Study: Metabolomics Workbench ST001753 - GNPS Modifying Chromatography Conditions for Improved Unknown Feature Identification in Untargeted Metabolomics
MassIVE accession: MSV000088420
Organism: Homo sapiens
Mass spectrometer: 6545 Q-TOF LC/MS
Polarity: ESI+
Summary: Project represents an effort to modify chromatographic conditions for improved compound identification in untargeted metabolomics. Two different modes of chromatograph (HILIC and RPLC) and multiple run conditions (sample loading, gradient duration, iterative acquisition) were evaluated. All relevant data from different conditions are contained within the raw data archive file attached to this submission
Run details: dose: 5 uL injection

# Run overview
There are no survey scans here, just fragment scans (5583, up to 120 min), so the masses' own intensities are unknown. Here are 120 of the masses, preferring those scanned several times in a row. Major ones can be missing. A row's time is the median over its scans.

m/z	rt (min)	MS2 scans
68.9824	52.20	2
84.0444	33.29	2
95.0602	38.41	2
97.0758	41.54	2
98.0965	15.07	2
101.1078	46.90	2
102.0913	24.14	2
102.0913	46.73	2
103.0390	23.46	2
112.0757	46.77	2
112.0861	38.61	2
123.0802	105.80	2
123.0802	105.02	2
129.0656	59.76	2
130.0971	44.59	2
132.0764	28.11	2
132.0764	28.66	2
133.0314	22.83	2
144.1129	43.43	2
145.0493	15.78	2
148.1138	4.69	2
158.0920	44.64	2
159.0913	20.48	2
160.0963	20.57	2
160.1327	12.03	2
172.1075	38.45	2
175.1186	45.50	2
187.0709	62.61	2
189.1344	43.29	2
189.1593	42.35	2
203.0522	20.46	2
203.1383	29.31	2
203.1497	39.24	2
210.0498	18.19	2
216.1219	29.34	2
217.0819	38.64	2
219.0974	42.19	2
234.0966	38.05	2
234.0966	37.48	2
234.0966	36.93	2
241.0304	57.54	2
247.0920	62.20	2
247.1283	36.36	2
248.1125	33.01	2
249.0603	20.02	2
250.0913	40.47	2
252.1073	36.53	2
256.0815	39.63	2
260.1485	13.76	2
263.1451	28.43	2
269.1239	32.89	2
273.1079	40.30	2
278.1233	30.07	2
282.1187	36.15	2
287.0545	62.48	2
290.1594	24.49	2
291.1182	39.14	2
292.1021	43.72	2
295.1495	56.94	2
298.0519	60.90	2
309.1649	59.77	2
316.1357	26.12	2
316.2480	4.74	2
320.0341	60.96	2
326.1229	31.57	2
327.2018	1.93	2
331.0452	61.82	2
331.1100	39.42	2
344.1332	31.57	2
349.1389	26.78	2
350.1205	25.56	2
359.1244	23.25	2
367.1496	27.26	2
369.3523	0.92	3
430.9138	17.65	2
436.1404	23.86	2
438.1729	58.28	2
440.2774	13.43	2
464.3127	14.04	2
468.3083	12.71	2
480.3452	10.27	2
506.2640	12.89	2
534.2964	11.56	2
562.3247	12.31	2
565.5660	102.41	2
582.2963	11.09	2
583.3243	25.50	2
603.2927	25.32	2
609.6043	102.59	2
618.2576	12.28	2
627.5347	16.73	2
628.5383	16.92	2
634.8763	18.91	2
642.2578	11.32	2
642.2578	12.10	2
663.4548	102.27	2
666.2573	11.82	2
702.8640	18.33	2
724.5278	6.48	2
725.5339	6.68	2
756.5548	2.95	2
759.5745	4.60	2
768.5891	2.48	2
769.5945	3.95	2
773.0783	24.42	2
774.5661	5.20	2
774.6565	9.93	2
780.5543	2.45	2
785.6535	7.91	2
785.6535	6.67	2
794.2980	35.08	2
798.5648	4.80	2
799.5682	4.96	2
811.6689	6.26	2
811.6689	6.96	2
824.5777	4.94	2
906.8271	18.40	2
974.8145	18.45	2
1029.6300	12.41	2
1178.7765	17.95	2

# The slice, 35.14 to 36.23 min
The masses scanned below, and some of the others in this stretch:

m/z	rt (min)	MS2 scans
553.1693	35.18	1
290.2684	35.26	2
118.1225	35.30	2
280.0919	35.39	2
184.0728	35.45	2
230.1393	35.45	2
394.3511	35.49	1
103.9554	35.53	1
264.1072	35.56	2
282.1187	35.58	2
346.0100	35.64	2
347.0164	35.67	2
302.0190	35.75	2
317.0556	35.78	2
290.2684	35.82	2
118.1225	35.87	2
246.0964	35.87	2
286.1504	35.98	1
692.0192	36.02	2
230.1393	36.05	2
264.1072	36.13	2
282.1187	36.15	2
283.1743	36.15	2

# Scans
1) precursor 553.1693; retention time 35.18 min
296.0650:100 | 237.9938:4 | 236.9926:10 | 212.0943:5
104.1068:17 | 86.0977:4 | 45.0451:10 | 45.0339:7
Small ions: 104.1068 C5H14NO+, 45.0339 C2H5O+. Commonly read as 104.1068 (choline), though other structures fit.

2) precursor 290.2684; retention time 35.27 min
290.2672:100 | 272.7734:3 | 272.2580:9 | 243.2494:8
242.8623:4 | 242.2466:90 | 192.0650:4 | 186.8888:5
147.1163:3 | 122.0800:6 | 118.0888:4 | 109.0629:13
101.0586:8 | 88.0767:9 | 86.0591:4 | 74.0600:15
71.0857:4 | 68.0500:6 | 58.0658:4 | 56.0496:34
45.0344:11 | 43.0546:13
Tentatively N,N-bis(2-hydroxyethyl)dodecan-1-amine oxide, CCCCCCCCCCCC[N+]([O-])(CCO)CCO or a related isomer (C16H35NO3, [M+H]+). Estimated probability 0.50.
Peak formulas, by exact mass:
43.0546 C3H7+
45.0344 C2H5O+
56.0496 C3H6N+
58.0658 C3H8N+
68.0500 C4H6N+
71.0857 C5H11+
74.0600 C3H8NO+
86.0591 C4H8NO+
101.0586 C5H9O2+
242.2466 C15H32NO+ (CH4O2 lost)
272.2580 C16H34NO2+ (H2O lost)
290.2672 C16H36NO3+ (precursor)
Possible structures for C16H35NO3 [M+H]+ (probability):
29% N,N-bis(2-hydroxyethyl)dodecan-1-amine oxide, CCCCCCCCCCCC[N+]([O-])(CCO)CCO
71% other

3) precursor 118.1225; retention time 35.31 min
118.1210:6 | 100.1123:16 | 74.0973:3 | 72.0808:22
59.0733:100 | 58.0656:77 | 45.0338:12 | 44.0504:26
[M+H]+ of C6H15NO, probably N,N-Diethylethanolamine, CCN(CC)CCO. Estimated probability 0.80. Likely class: Organonitrogen compounds.
Peak formulas, by exact mass:
45.0338 C2H5O+ (C4H11N lost)
58.0656 C3H8N+ (C3H8O lost)
72.0808 C4H10N+ (C2H6O lost)
100.1123 C6H14N+ (H2O lost)
Possible structures for C6H15NO [M+H]+ (probability):
80% N,N-Diethylethanolamine, CCN(CC)CCO
20% other

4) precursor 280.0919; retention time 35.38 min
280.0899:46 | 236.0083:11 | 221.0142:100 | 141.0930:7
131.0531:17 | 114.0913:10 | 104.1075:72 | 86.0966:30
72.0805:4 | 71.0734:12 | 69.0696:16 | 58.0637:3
The ion is C8H20NNaO6P+. Estimated probability 0.98. Likely class: Glycerophospholipids. This scan alone may not settle the call.
Peak formulas, by exact mass:
69.0696 C5H9+
86.0966 C5H12N+
104.1075 C5H14NO+
114.0913 C6H12NO+
280.0899 C8H20NNaO6P+ (precursor)

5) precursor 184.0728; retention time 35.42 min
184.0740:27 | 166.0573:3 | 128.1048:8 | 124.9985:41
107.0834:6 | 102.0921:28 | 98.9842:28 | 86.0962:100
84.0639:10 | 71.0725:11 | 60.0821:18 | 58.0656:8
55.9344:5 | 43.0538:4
The ion is C5H15NO4P+. Estimated probability 1.00.
Peak formulas, by exact mass:
58.0656 C3H8N+
86.0962 C5H12N+ (H3PO4 lost)
98.9842 H4O4P+ (C5H11N lost)
102.0921 C5H12NO+ (H3O3P lost)
184.0740 C5H15NO4P+ (precursor)
Possible structures for C5H14NO4P [M]+ (probability):
47% Phosphocholine, C[N+](C)(C)CCOP(=O)([O-])O
53% other

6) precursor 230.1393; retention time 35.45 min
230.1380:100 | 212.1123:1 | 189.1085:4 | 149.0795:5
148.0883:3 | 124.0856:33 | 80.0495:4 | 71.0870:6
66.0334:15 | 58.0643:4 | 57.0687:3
Small ions: 80.0495 C5H6N+, 66.0334 C4H4N+, 58.0643 C3H8N+.

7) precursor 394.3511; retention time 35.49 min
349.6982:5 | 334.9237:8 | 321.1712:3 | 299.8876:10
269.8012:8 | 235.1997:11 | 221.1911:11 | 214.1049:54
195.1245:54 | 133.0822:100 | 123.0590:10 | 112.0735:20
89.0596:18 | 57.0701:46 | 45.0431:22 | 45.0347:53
Small ions: 89.0596 C4H9O2+, 57.0701 C4H9+. Commonly read as 89.0596 (polyethylene glycol unit), though other structures fit.

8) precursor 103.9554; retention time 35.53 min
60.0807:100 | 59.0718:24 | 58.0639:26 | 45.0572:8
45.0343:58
Unknown.

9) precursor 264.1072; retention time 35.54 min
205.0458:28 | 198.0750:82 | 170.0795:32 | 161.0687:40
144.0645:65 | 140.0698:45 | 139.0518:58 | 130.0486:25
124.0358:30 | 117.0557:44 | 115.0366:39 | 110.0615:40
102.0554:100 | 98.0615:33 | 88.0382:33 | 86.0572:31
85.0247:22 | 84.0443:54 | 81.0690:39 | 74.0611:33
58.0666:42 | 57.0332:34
Tentative composition C10H18NO7+. Estimated probability 0.68.
Peak formulas, by exact mass:
57.0332 C3H5O+
81.0690 C6H9+
84.0443 C4H6NO+
102.0554 C4H8NO2+
140.0698 C7H10NO2+
144.0645 C6H10NO3+
198.0750 C9H12NO4+

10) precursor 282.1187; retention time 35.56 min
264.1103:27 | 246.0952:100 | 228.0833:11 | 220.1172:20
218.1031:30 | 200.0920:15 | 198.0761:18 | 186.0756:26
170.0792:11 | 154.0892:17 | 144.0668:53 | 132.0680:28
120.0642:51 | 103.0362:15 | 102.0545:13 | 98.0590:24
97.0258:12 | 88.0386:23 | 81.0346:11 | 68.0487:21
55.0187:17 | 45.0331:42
Ion C10H20NO8+, likely [M+H]+ of C10H19NO8; structure open.

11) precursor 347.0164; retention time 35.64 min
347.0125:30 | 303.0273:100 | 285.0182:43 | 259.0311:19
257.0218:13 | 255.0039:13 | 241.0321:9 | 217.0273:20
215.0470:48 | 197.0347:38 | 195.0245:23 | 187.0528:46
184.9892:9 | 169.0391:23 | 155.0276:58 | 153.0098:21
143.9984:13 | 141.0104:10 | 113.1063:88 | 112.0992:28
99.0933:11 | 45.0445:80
Tentative composition C12H7ClF3N4O3+. This scan alone may not settle the call.

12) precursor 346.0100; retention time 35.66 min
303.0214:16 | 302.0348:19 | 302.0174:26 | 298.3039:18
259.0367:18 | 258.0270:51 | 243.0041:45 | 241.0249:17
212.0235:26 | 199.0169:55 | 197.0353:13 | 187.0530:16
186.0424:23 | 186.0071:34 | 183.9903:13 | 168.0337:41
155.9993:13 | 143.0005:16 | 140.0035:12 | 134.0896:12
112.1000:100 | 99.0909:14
Small ions: 99.0909 C5H11N2+.

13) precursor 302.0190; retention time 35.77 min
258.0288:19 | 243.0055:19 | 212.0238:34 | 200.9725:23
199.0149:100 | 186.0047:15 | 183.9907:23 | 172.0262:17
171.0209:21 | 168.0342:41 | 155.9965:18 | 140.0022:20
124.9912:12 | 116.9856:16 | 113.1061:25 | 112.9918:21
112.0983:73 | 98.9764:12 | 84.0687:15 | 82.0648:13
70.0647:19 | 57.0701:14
Mass differences fit CO2 to 258.0288. Small ions: 82.0648 C5H8N+, 70.0647 C4H8N+, 57.0701 C4H9+. Commonly read as 70.0647 (proline immonium), though other structures fit.

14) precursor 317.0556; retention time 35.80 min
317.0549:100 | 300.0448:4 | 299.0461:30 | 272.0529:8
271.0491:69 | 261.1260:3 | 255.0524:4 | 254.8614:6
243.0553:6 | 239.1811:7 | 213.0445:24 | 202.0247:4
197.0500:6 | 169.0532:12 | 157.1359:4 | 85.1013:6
Mass differences fit H2O to 299.0461, CH2O2 to 271.0491. Small ions: 85.1013 C6H13+.

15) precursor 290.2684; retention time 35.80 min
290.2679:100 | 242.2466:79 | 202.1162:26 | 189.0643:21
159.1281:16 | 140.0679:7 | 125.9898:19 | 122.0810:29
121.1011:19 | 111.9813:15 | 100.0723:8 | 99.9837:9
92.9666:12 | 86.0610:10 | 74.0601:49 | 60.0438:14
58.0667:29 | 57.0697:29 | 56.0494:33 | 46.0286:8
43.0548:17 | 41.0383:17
Tentative composition C16H36NO3+. Estimated probability 0.86.
Peak formulas, by exact mass:
41.0383 C3H5+
43.0548 C3H7+
46.0286 CH4NO+
56.0494 C3H6N+
57.0697 C4H9+
60.0438 C2H6NO+
74.0601 C3H8NO+
121.1011 C9H13+
122.0810 C4H12NO3+
242.2466 C15H32NO+ (CH4O2 lost)
290.2679 C16H36NO3+ (precursor)
Possible structures for C16H32O3 [M+NH4]+ (probability):
22% 16-hydroxypalmitic acid, O=C(O)CCCCCCCCCCCCCCCO
6% hydroxyhexadecanoate, CCCCCCCCCCCCCCC(O)C(=O)O
72% other

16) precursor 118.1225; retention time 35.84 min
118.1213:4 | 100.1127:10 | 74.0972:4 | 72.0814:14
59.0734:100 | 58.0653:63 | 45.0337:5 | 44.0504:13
[M+H]+ of C6H15NO, probably N,N-Diethylethanolamine, CCN(CC)CCO. Estimated probability 0.80.
Peak formulas, by exact mass:
44.0504 C2H6N+ (C4H10O lost)
45.0337 C2H5O+ (C4H11N lost)
58.0653 C3H8N+ (C3H8O lost)
72.0814 C4H10N+ (C2H6O lost)
74.0972 C4H12N+ (C2H4O lost)
100.1127 C6H14N+ (H2O lost)
118.1213 C6H16NO+ (precursor)
Possible structures for C6H15NO [M+H]+ (probability):
80% N,N-Diethylethanolamine, CCN(CC)CCO
20% other

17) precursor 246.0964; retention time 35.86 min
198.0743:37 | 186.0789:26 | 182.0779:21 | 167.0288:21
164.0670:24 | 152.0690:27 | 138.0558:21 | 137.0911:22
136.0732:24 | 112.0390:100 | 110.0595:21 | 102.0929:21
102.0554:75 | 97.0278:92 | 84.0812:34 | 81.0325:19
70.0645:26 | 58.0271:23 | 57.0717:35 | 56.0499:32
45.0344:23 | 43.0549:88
Tentative composition C10H16NO6+. Estimated probability 0.59.
Peak formulas, by exact mass:
43.0549 C3H7+
45.0344 C2H5O+
56.0499 C3H6N+
70.0645 C4H8N+
81.0325 C5H5O+
84.0812 C5H10N+
97.0278 C5H5O2+
102.0554 C4H8NO2+
110.0595 C6H8NO+
112.0390 C5H6NO2+

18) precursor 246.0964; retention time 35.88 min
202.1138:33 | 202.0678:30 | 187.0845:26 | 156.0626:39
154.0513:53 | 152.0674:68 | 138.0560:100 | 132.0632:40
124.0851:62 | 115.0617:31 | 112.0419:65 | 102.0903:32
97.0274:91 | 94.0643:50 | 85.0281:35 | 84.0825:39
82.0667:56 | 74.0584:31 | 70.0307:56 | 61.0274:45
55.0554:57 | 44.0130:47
Tentative composition C10H16NO6+. This scan alone may not settle the call.

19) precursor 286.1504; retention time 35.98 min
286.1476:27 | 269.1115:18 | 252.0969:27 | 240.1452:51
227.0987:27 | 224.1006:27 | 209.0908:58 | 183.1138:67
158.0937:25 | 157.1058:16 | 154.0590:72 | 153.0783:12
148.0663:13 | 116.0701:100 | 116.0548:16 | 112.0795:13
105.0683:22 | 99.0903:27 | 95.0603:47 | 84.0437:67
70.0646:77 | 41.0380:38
Tentative composition C11H20N5O4+. Estimated probability 0.61.
Peak formulas, by exact mass:
41.0380 C3H5+
70.0646 C4H8N+
84.0437 C4H6NO+
95.0603 C5H7N2+
116.0701 C5H10NO2+
153.0783 C8H11NO2+•
240.1452 C10H18N5O2+ (CH2O2 lost)
286.1476 C11H20N5O4+ (precursor)
Possible structures for C11H19N5O4 [M+H]+ (probability):
14% NC(N)=NCCCC(NC(=O)C1CCC(=O)N1)C(=O)O
3% C=C(NC(C)=O)C(=O)NC(CCCNC(=N)N)C(=O)O (in silico)
83% other

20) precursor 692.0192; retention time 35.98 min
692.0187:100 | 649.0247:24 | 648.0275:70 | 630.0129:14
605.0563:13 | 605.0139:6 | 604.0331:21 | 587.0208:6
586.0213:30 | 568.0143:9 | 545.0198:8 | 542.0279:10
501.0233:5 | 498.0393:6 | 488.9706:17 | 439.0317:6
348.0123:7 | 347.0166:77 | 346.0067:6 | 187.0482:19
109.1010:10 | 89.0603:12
Mass differences fit CO2 to 648.0275. Small ions: 109.1010 C8H13+, 89.0603 C4H9O2+. Commonly read as 89.0603 (polyethylene glycol unit), though other structures fit.

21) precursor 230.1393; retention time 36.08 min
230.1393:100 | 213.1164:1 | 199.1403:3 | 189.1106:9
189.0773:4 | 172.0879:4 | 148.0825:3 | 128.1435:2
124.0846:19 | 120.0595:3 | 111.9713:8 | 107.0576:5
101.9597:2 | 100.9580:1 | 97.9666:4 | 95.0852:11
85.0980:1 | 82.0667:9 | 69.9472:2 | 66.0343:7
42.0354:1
The ion is C12H16N5+. This scan alone may not settle the call.

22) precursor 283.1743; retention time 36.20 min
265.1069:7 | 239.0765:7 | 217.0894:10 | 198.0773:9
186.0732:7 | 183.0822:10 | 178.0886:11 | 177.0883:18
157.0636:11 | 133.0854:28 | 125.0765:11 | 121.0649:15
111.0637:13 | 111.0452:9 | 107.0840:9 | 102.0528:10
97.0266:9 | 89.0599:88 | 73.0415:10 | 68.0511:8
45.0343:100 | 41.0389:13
[M+H]+ of C12H26O7; best candidate, uncertain: Hexaethylene glycol, OCCOCCOCCOCCOCCOCCO. Estimated probability 0.58.
Peak formulas, by exact mass:
41.0389 C3H5+
45.0343 C2H5O+
89.0599 C4H9O2+
121.0649 C8H9O+
133.0854 C6H13O3+
Possible structures for C12H26O7 [M+H]+ (probability):
58% Hexaethylene glycol, OCCOCCOCCOCCOCCOCCO
42% other

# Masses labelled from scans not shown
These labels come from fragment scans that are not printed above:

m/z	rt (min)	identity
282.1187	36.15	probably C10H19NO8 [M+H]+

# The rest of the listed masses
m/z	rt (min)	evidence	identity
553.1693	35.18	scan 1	unknown
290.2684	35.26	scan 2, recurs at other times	tentatively N,N-bis(2-hydroxyethyl)dodecan-1-amine oxide or an isomer, C16H35NO3 [M+H]+, usually a lab contaminant (perhaps background, or a peak's tail)
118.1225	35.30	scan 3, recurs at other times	likely N,N-Diethylethanolamine, C6H15NO [M+H]+, usually a lab contaminant (perhaps background, or a peak's tail)
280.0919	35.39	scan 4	probably C8H20NNaO6P+
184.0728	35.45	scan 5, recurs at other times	C5H15NO4P+ (perhaps background, or a peak's tail)
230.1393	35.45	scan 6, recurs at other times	unknown (perhaps background, or a peak's tail)
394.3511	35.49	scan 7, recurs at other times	unknown (perhaps background, or a peak's tail)
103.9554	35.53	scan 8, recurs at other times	unknown (perhaps background, or a peak's tail)
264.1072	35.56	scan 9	tentatively C10H18NO7+
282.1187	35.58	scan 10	probably C10H19NO8 [M+H]+
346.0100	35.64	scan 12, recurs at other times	unknown (perhaps background, or a peak's tail)
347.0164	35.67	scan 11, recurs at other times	tentatively C12H7ClF3N4O3+ (perhaps background, or a peak's tail)
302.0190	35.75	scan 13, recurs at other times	unknown (perhaps background, or a peak's tail)
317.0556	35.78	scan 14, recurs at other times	unknown (perhaps background, or a peak's tail)
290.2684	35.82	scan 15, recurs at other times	tentatively C16H36NO3+ (perhaps background, or a peak's tail)
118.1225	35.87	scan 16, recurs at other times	likely N,N-Diethylethanolamine, C6H15NO [M+H]+, usually a lab contaminant (perhaps background, or a peak's tail)
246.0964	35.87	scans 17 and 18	tentatively C10H16NO6+
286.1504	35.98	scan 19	tentatively C11H20N5O4+
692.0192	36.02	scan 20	unknown
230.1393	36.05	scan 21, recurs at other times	probably C12H16N5+ (perhaps background, or a peak's tail)
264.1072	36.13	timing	probably [M+H-H2O]+ of the molecule that gives 282.1187 (C10H19NO8)
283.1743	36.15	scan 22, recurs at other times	tentatively Hexaethylene glycol, C12H26O7 [M+H]+, usually a lab contaminant (perhaps background, or a peak's tail)

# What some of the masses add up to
- At 36.15 min, 2 masses probably come from one molecule, C10H19NO8: 282.1187 [M+H]+ and 264.1072 [M+H-H2O]+.